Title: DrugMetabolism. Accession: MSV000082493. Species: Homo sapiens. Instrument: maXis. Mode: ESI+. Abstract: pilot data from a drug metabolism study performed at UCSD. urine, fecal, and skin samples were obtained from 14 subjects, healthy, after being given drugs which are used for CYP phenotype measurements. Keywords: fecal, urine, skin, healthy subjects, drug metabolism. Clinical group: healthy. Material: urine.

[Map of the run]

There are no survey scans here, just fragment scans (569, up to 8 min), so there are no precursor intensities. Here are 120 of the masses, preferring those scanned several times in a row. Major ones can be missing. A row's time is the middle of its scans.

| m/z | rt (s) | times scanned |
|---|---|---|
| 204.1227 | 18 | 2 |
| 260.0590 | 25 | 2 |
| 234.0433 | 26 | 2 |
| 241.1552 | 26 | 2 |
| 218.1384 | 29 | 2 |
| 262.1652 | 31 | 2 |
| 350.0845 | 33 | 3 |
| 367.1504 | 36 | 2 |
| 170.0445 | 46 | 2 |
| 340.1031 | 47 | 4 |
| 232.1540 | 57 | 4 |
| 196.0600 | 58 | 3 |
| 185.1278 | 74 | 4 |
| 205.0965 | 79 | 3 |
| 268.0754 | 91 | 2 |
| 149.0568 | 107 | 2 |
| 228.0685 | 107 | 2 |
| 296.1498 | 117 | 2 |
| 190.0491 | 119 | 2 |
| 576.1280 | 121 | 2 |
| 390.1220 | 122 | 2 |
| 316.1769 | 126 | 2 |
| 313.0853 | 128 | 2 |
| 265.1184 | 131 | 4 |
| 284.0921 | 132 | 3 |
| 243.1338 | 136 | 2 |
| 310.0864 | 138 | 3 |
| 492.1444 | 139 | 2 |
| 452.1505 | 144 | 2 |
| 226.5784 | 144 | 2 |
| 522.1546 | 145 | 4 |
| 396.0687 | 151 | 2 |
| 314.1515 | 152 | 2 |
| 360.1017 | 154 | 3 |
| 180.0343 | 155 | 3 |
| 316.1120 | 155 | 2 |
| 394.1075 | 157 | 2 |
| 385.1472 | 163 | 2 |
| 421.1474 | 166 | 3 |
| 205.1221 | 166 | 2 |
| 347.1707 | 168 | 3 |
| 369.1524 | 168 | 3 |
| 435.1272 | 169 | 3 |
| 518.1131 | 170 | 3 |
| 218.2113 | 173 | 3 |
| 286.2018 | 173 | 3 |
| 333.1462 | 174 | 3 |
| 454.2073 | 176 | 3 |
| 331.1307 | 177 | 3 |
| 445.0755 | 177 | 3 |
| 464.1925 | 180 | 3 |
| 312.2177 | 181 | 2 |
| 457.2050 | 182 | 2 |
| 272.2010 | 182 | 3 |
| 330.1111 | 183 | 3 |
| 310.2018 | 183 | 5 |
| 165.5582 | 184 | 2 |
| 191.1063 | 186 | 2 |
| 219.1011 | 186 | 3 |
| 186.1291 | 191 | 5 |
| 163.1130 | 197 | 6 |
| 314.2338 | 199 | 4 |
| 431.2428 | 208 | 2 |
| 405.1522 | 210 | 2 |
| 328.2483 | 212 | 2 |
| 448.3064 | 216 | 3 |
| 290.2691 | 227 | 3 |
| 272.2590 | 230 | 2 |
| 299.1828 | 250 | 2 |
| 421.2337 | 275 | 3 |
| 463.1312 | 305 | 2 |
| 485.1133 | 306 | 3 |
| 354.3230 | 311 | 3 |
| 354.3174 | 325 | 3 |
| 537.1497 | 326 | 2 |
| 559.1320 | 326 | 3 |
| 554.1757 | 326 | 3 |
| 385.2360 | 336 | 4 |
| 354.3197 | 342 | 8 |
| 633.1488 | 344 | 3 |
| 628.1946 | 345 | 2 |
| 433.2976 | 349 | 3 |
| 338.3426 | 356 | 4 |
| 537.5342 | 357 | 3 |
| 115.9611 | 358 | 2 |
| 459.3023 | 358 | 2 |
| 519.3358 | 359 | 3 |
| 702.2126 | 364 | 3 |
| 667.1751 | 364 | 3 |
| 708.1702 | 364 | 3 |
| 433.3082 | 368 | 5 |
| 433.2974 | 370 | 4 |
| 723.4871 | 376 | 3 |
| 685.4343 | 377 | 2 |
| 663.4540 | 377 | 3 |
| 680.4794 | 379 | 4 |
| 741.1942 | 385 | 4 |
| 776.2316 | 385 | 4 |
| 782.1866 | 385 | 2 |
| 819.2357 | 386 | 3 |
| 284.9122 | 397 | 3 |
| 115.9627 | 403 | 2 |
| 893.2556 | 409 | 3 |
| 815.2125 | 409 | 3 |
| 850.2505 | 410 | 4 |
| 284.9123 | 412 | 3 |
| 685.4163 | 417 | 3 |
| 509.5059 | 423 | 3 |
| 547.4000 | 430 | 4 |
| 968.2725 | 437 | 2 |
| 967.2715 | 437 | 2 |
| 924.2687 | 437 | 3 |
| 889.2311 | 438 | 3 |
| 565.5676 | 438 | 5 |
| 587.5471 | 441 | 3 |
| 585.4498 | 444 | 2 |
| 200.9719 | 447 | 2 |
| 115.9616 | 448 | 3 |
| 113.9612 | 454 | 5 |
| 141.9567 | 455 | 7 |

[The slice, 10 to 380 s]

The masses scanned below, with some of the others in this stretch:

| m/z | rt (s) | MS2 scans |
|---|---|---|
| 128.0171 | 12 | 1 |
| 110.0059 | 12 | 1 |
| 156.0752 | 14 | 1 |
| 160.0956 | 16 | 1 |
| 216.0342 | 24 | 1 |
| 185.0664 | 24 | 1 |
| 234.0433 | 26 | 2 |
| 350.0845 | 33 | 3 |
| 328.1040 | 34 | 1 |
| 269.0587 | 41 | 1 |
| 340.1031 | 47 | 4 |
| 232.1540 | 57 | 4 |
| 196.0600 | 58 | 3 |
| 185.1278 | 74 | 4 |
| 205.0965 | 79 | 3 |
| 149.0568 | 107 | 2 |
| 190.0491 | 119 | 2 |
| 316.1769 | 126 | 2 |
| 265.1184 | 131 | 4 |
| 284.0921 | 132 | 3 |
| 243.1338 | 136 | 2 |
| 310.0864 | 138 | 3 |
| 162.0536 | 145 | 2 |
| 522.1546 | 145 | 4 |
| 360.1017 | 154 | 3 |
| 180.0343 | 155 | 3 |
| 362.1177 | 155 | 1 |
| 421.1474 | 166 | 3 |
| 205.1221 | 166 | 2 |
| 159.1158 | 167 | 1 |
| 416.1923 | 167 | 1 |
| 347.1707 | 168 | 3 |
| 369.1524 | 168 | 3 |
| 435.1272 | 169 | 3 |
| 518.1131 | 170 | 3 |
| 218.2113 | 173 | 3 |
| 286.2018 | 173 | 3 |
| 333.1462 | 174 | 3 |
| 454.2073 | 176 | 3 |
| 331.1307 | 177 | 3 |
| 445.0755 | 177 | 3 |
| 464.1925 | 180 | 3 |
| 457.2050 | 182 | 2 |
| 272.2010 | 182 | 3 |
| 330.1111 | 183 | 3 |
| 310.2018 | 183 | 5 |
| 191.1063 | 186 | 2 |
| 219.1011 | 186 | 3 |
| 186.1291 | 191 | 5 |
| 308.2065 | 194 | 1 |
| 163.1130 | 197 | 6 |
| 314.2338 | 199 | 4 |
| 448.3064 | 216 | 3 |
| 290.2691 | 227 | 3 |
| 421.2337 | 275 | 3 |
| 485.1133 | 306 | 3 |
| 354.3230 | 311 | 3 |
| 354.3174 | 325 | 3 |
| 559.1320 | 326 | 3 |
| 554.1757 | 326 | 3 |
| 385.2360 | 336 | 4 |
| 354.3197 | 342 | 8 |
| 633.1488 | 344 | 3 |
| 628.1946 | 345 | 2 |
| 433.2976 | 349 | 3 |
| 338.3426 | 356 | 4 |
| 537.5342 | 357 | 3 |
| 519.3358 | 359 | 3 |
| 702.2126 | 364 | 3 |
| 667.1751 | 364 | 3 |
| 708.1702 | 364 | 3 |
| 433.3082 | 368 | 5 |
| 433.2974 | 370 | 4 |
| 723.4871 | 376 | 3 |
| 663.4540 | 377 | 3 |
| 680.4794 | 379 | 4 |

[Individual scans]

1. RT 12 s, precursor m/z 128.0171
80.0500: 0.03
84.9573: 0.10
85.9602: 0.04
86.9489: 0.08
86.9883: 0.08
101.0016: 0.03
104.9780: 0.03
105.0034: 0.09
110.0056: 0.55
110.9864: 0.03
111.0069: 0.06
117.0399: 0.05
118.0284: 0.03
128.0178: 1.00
Neutral losses: H2O to 110.0056. Low-mass fragments fit 80.0500 C5H6N+. Ranked ion formulas (unconfirmed): C5H6NOS+ 0.40. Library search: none.

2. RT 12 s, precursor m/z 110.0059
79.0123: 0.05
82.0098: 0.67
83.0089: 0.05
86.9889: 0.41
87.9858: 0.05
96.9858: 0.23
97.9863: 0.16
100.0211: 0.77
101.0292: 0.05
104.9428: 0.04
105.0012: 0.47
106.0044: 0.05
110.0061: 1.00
Composition C5H4NS+; not identified further. Another ion of the same compound would help confirm this. Some main peaks are unassigned, so the spectrum may be mixed.

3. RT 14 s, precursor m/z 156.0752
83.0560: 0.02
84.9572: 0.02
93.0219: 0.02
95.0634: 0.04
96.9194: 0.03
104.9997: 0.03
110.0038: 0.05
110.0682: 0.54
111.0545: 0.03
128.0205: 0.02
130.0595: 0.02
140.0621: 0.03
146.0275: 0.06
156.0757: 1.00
Composition C6H10N3O2+; not identified further. A better scan would help confirm this.

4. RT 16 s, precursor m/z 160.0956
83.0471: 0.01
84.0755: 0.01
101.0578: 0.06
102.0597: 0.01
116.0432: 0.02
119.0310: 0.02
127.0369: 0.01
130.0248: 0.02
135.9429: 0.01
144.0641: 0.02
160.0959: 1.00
Ion C7H14NO3+, likely [M+H]+ of C7H13NO3; structure open.
Structure candidates for C7H13NO3 [M+H]+, most likely first: C2:0 N-Acyl 5-aminovaleric acid, CC(=O)NCCCCC(=O)O 0.30 | other 0.70
Annotated peaks: 83.0471 C5H7O+ (C2H7NO2 lost) | 101.0578 C5H9O2+ (C2H5NO lost) | 144.0641 C6H10NO3+ (CH4 lost) | 160.0959 C7H14NO3+ (precursor)

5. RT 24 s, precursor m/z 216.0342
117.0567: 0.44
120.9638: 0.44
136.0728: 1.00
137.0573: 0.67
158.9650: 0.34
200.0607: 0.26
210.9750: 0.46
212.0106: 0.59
Composition C8H10NO4S+; not identified further. Possibly formed in the source.

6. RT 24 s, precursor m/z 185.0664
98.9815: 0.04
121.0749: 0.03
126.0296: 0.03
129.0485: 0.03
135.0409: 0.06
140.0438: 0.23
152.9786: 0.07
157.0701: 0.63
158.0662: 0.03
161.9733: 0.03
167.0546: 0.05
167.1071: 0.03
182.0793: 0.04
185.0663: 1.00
Composition C6H9N4O3+; not identified further. Possibly formed in the source.
Annotated peaks: 126.0296 C4H4N3O2+ (C2H5NO lost) | 140.0438 C5H6N3O2+ (CH3NO lost) | 157.0701 C5H9N4O2+ (CO lost) | 167.0546 C6H7N4O2+ (H2O lost) | 185.0663 C6H9N4O3+ (precursor)

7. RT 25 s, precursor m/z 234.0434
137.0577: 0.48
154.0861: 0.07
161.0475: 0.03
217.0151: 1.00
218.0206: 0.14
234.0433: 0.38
Composition C8H12NO5S+; not identified further.
Annotated peaks: 137.0577 C8H9O2+ (H3NO3S lost) | 154.0861 C8H12NO2+ (SO3 lost) | 217.0151 C8H9O5S+ (NH3 lost) | 234.0433 C8H12NO5S+ (precursor)

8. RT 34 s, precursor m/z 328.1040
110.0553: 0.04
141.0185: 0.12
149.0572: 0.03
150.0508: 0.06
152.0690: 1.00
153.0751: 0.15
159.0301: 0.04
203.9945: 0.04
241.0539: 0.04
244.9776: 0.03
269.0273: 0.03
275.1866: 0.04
[M+H]+ of C14H17NO8: Acetaminophen glucuronide, CC(=O)Nc1ccc(OC2OC(C(=O)O)C(O)C(O)C2O)cc1, or an isomer much like it.
Structure candidates for C14H17NO8 [M+H]+, most likely first: Acetaminophen glucuronide, CC(=O)Nc1ccc(OC2OC(C(=O)O)C(O)C(O)C2O)cc1 0.44 | other 0.56
Annotated peaks: 141.0185 C6H5O4+ | 152.0690 C8H10NO2+

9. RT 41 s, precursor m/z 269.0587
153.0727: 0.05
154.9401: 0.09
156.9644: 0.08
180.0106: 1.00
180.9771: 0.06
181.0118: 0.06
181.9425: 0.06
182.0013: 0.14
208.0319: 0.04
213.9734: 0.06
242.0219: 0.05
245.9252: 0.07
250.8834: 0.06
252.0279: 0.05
Tentative composition C11H13N2O4S+. A better scan would help confirm this.
Annotated peaks: 153.0727 C9H13S+ | 180.0106 C8H6NO2S+ (C3H7NO2 lost)

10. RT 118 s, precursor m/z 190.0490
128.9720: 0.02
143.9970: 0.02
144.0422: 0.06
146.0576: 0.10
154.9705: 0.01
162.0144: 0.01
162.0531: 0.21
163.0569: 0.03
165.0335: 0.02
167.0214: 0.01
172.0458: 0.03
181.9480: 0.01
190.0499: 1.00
Ion C10H8NO3+, likely [M+H]+ of C10H7NO3; structure open. Likely class: Quinolines and derivatives.
Annotated peaks: 144.0422 C9H6NO+ (CH2O2 lost) | 162.0531 C9H8NO2+ (CO lost) | 190.0499 C10H8NO3+ (precursor)

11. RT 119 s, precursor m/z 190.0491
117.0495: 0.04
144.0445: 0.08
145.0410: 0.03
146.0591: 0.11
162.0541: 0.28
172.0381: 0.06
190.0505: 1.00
Ion C10H8NO3+, likely [M+H]+ of C10H7NO3; structure open. Likely class: Quinolines and derivatives.
Annotated peaks: 144.0445 C9H6NO+ (CH2O2 lost) | 146.0591 C9H8NO+ (CO2 lost) | 162.0541 C9H8NO2+ (CO lost) | 172.0381 C10H6NO2+ (H2O lost) | 190.0505 C10H8NO3+ (precursor)

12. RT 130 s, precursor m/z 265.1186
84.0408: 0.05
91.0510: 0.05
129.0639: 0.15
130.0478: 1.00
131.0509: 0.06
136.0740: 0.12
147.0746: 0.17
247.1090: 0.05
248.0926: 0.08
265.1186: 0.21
[M+H]+, C13H16N2O4, N(=C(O)Cc1ccccc1)C(CCC(=N)O)C(=O)O, Phenylacetylglutamine [level 2] Stereochemistry is not determined. (Organic acids and derivatives / Carboxylic acids and derivatives).
Annotated peaks: 91.0510 C2H7N2O2+ | 129.0639 C5H9N2O2+ | 130.0478 C5H8NO3+ from *C(CCC(=N)O)C(=O)O | 136.0740 C8H10NO+ from *N=C(O)Cc1ccccc1 | 147.0746 C5H11N2O3+ | 247.1090 C13H15N2O3+ (H2O lost) | 248.0926 C13H14NO4+ (NH3 lost) | 265.1186 C13H17N2O4+ (precursor)

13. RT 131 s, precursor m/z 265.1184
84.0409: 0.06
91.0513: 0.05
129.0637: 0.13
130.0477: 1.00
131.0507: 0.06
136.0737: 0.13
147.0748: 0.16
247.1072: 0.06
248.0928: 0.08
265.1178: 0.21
[M+H]+, C13H16N2O4, N=C(O)CCC(N=C(O)Cc1ccccc1)C(=O)O, Phenylacetylglutamine [level 2] No standard was run, so an isomer is possible. Compound class: Carboxylic acids and derivatives.
Annotated peaks: 91.0513 C2H7N2O2+ | 129.0637 C5H9N2O2+ | 130.0477 C5H8NO3+ from *C(CCC(=N)O)C(=O)O | 136.0737 C8H10NO+ from *N=C(O)Cc1ccccc1 | 147.0748 C5H11N2O3+ | 247.1072 C13H15N2O3+ (H2O lost) | 248.0928 C13H14NO4+ (NH3 lost) | 265.1178 C13H17N2O4+ (precursor)

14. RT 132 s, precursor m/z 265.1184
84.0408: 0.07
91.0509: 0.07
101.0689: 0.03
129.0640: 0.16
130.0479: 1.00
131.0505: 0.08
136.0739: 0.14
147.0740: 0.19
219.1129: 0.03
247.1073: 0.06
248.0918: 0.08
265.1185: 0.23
[M+H]+, C13H16N2O4, N=C(O)CCC(N=C(O)Cc1ccccc1)C(=O)O, Phenylacetylglutamine [level 2] Isomers are not excluded.
Annotated peaks: 91.0509 C2H7N2O2+ | 101.0689 C4H9N2O+ | 129.0640 C5H9N2O2+ | 130.0479 C5H8NO3+ from *C(CCC(=N)O)C(=O)O | 136.0739 C8H10NO+ from *N=C(O)Cc1ccccc1 | 247.1073 C13H15N2O3+ (H2O lost) | 248.0918 C13H14NO4+ (NH3 lost) | 265.1185 C13H17N2O4+ (precursor)

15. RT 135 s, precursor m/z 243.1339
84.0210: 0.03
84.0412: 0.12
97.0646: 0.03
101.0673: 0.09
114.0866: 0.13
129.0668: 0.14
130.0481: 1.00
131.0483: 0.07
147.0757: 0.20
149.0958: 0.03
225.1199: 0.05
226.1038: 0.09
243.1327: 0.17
Ion C11H19N2O4+, likely [M+H]+ of C11H18N2O4; structure open.
Annotated peaks: 129.0668 C5H9N2O2+ | 130.0481 C5H8NO3+ | 131.0483 C9H7O+ | 147.0757 C5H11N2O3+ (C6H8O lost) | 243.1327 C11H19N2O4+ (precursor)

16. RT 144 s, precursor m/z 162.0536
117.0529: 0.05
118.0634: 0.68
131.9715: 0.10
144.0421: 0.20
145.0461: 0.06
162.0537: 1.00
Ion C9H8NO2+, likely [M+H]+ of C9H7NO2; structure open.
Structure candidates for C9H7NO2 [M+H]+, most likely first: Indole-3-carboxylic acid, O=C(O)c1c[nH]c2ccccc12 0.17 | other 0.83
Annotated peaks: 118.0634 C8H8N+ (CO2 lost) | 144.0421 C9H6NO+ (H2O lost) | 162.0537 C9H8NO2+ (precursor)

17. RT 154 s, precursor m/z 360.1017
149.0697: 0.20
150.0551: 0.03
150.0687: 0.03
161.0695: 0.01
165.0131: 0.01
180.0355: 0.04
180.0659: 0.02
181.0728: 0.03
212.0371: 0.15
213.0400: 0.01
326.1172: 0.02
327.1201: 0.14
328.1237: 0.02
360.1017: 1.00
[M+H]+, C17H17N3O4S, COc1ccc2[nH]c(SCc3ncc(C(=O)O)c(OC)c3C)nc2c1, Omeprazole sulfide 5-carboxylic acid [level 2].
Annotated peaks: 149.0697 C8H9N2O+ from *c1nc2cc(OC)ccc2[nH]1 | 150.0551 C8H8NO2+ | 161.0695 C9H9N2O+ | 180.0659 C9H10NO3+ from *Cc1ncc(C(=O)O)c(OC)c1C | 212.0371 C9H10NO3S+ from *SCc1ncc(C(=O)O)c(OC)c1C | 360.1017 C17H18N3O4S+ (precursor)

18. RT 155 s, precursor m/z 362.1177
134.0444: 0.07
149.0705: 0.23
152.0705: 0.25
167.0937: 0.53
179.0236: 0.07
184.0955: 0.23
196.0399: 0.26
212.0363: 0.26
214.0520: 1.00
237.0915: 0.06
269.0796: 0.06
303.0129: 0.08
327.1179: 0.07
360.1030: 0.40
[M+H]+ of C17H19N3O4S. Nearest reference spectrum 5-hydroxyomeprazole, COc1ccc2[nH]c(S(=O)Cc3ncc(CO)c(OC)c3C)nc2c1; the fit is partial, so an isomer is as likely.
Annotated peaks: 149.0705 C8H9N2O+ | 152.0705 C8H10NO2+ | 184.0955 C9H14NO3+ | 214.0520 C9H12NO3S+

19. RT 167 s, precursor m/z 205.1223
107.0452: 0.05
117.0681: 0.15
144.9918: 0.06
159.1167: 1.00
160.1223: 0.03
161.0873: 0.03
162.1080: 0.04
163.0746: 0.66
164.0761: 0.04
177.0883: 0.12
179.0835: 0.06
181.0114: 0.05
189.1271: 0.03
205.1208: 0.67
Composition C13H17O2+; not identified further. Likely class: Phenylpropanoic acids.
Annotated peaks: 117.0681 C9H9+ (C4H8O2 lost) | 159.1167 C12H15+ (CH2O2 lost) | 163.0746 C10H11O2+ (C3H6 lost) | 177.0883 C11H13O2+ (C2H4 lost) | 205.1208 C13H17O2+ (precursor)

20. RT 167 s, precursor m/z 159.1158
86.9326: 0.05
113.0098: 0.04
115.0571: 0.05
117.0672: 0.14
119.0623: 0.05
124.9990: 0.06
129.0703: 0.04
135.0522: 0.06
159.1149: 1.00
Tentative composition C12H15+. Possibly formed in the source.

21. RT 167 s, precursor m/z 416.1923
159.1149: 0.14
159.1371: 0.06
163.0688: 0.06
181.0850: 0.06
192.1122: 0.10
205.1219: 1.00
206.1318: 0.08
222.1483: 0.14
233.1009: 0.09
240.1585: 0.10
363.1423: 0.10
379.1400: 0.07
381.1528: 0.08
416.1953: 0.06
Ion C19H30NO9+, likely [M+NH4]+ of C19H26O9; structure open. A better scan would help confirm this.
Annotated peaks: 159.1149 C12H15+ | 159.1371 C9H19O2+ | 181.0850 C10H13O3+ | 205.1219 C13H17O2+ | 222.1483 C13H20NO2+ | 233.1009 C10H17O6+ | 240.1585 C13H22NO3+ | 363.1423 C19H23O7+ (2 H2O + NH3 lost) | 381.1528 C19H25O8+ (H2O + NH3 lost)

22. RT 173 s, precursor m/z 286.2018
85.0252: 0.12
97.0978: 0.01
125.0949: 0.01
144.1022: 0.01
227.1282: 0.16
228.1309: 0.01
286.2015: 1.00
Composition C15H28NO4+; not identified further. Likely class: Fatty Acyls.
Annotated peaks: 125.0949 C8H13O+ | 144.1022 C7H14NO2+ | 227.1282 C12H19O4+ (C3H9N lost) | 286.2015 C15H28NO4+ (precursor)

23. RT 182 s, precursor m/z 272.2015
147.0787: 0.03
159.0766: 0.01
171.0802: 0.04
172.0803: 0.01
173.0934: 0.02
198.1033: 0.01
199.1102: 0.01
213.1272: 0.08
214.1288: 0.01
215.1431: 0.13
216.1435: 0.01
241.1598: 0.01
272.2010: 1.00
Composition C18H26NO+; not identified further. Likely class: Morphinans.
Annotated peaks: 147.0787 C10H11O+ | 171.0802 C12H11O+ | 199.1102 C14H15O+ (C4H11N lost) | 213.1272 C15H17O+ (C3H9N lost) | 215.1431 C15H19O+ (C3H7N lost) | 241.1598 C17H21O+ (CH5N lost) | 272.2010 C18H26NO+ (precursor)

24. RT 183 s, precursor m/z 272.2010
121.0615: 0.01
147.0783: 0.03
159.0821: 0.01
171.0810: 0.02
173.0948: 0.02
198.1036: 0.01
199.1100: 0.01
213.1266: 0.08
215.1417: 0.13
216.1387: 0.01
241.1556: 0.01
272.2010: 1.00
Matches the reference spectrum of Dextromethorphan. Formula C18H25NO, ion [M+H]+, structure COc1ccc2c(c1)C13CCCCC1C(C2)N(C)CC3. No standard was run, so an isomer is possible.
Annotated peaks: 147.0783 C10H11O+ | 171.0810 C12H11O+ | 173.0948 C12H13O+ (C6H13N lost) | 199.1100 C14H15O+ (C4H11N lost) | 213.1266 C15H17O+ (C3H9N lost) | 215.1417 C15H19O+ (C3H7N lost) | 241.1556 C17H21O+ (CH5N lost) | 272.2010 C18H26NO+ (precursor)

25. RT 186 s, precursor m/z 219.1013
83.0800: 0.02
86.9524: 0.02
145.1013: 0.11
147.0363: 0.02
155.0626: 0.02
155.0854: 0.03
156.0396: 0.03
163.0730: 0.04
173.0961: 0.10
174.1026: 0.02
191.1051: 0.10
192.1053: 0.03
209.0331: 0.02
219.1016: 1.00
Composition C13H15O3+; not identified further.
Annotated peaks: 145.1013 C11H13+ (C2H2O3 lost) | 155.0854 C12H11+ (CH2O2 + H2O lost) | 163.0730 C10H11O2+ (C3H4O lost) | 173.0961 C12H13O+ (CH2O2 lost) | 191.1051 C12H15O2+ (CO lost) | 219.1016 C13H15O3+ (precursor)

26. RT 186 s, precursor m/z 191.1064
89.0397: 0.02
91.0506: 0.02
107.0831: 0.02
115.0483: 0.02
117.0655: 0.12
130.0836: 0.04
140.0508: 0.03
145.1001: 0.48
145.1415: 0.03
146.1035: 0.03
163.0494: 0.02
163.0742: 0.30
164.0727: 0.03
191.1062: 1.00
Composition C12H15O2+; not identified further. A better scan would help confirm this.
Annotated peaks: 89.0397 C7H5+ | 145.1001 C11H13+ (CH2O2 lost) | 163.0742 C10H11O2+ (C2H4 lost) | 191.1062 C12H15O2+ (precursor)

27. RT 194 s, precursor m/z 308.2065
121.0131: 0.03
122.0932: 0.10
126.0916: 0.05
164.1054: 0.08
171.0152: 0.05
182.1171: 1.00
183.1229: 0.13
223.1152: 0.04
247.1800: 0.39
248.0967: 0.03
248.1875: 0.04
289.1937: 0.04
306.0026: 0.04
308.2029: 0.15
Tentative composition C17H27N2O3+. What was isolated is the M+1 isotope of that ion.

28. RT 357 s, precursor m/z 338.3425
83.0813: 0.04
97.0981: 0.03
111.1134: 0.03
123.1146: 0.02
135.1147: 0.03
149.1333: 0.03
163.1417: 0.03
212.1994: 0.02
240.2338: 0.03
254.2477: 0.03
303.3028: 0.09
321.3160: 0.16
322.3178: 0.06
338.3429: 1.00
Lipid FA 22:1 amide (C22H43NO, [M+H]+); chains and positions are not fixed.
Annotated peaks: 123.1146 C9H15+ | 135.1147 C10H15+ | 149.1333 C11H17+ | 212.1994 C13H26NO+ | 254.2477 C16H32NO+ (C6H12 lost) | 303.3028 C22H39+ (H2O + NH3 lost) | 321.3160 C22H41O+ (NH3 lost) | 338.3429 C22H44NO+ (precursor)

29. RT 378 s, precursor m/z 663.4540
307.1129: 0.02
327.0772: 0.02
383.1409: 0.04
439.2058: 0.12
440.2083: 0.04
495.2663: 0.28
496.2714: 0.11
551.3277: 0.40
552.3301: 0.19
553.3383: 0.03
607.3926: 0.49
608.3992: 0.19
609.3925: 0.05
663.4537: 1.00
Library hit: Tris(2,4-di-tert-butylphenyl)phosphate; C42H63O4P; [M+H]+; CC(C)(C)c1ccc(OP(=O)(Oc2ccc(C(C)(C)C)cc2C(C)(C)C)Oc2ccc(C(C)(C)C)cc2C(C)(C)C)c(C(C)(C)C)c1.
Annotated peaks: 383.1409 C22H24O4P+ | 439.2058 C26H32O4P+ | 495.2663 C30H40O4P+ | 551.3277 C34H48O4P+ | 553.3383 C34H50O4P+ | 607.3926 C38H56O4P+ (C4H8 lost) | 663.4537 C42H64O4P+ (precursor)

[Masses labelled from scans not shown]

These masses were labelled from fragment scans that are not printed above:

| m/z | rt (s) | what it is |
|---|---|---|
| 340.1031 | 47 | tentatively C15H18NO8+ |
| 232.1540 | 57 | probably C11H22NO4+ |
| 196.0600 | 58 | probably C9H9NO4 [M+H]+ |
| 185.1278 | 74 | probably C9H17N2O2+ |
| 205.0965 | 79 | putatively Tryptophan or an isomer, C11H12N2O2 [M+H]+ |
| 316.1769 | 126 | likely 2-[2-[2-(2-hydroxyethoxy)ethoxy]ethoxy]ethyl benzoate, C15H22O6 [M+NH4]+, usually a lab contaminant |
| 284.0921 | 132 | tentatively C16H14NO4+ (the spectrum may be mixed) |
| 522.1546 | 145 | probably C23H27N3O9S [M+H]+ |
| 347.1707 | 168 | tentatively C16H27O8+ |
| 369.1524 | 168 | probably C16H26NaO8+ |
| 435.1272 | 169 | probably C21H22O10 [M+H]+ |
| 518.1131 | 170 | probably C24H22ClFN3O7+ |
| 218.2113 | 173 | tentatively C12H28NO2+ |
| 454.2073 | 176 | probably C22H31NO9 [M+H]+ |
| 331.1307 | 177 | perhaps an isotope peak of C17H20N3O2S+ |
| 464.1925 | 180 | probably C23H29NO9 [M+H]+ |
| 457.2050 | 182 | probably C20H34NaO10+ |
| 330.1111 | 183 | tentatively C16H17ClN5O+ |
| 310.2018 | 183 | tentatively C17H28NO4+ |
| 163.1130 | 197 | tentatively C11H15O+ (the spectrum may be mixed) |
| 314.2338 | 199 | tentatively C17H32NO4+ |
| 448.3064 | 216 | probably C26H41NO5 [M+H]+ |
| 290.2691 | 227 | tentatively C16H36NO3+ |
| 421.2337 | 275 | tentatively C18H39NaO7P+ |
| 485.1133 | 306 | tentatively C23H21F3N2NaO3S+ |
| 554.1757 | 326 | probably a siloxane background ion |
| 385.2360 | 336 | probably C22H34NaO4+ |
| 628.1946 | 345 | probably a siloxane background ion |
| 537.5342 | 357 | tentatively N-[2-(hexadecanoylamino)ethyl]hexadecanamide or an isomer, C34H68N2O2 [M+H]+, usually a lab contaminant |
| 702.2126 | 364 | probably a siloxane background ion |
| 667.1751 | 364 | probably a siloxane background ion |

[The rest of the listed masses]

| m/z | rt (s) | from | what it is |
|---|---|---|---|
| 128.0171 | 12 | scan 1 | unknown |
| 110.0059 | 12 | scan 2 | probably C5H4NS+ (the spectrum may be mixed) |
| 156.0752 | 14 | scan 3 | probably C6H10N3O2+ |
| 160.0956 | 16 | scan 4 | probably C7H13NO3 [M+H]+ |
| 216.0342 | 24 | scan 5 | probably C8H10NO4S+ |
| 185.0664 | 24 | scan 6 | probably C6H9N4O3+ |
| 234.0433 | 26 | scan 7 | C8H12NO5S+ |
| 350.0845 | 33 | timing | probably [M+Na]+ of the molecule that gives 328.1040 (Acetaminophen glucuronide or an isomer) |
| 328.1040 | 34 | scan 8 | Acetaminophen glucuronide or an isomer, C14H17NO8 [M+H]+ |
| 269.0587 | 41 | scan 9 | tentatively C11H13N2O4S+ |
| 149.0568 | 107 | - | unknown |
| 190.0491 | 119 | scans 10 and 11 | probably C10H7NO3 [M+H]+ |
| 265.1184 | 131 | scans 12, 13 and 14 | putatively Phenylacetylglutamine, C13H16N2O4 [M+H]+ |
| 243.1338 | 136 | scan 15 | probably C11H18N2O4 [M+H]+ |
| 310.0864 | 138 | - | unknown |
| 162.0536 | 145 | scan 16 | probably C9H7NO2 [M+H]+ |
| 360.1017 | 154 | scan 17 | putatively Omeprazole sulfide 5-carboxylic acid, C17H17N3O4S [M+H]+ |
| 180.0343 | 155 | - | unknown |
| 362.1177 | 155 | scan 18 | tentatively 5-hydroxyomeprazole or an isomer, C17H19N3O4S [M+H]+ |
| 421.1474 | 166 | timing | probably [M+Na]+ of the molecule that gives 416.1923 (C19H26O9) |
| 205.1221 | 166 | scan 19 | C13H17O2+ |
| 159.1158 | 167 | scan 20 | tentatively C12H15+ |
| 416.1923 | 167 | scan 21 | probably C19H26O9 [M+NH4]+ |
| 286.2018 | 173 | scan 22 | C15H28NO4+ |
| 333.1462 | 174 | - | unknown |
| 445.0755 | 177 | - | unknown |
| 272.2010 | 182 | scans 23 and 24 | putatively Dextromethorphan, C18H25NO [M+H]+ |
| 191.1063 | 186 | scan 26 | probably C12H15O2+ |
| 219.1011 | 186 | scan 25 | C13H15O3+ |
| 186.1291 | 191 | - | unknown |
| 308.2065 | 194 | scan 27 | perhaps an isotope peak of C17H27N2O3+ |
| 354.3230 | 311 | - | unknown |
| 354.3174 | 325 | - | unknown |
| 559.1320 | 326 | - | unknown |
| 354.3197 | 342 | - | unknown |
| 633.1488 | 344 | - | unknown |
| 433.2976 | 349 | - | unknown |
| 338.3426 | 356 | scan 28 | FA 22:1 amide, C22H43NO [M+H]+, usually a lab contaminant |
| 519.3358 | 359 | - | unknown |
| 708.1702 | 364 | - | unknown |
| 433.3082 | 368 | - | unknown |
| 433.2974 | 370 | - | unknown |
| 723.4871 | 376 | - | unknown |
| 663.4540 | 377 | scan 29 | putatively Tris(2,4-di-tert-butylphenyl)phosphate, C42H63O4P [M+H]+, usually a lab contaminant |
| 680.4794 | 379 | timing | probably [M+NH4]+ of the molecule that gives 663.4540 (putatively Tris(2,4-di-tert-butylphenyl)phosphate), usually a lab contaminant |

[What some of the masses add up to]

- At 34 s, 2 masses probably come from one molecule, Acetaminophen glucuronide or an isomer (C14H17NO8): 328.1040 [M+H]+ and 350.0845 [M+Na]+.
- At 167 s, 2 masses probably come from one molecule, C19H26O9: 416.1923 [M+NH4]+ and 421.1474 [M+Na]+.
- At 377 s, 2 masses probably come from one molecule, putatively Tris(2,4-di-tert-butylphenyl)phosphate (C42H63O4P), usually a lab contaminant: 663.4540 [M+H]+ and 680.4794 [M+NH4]+.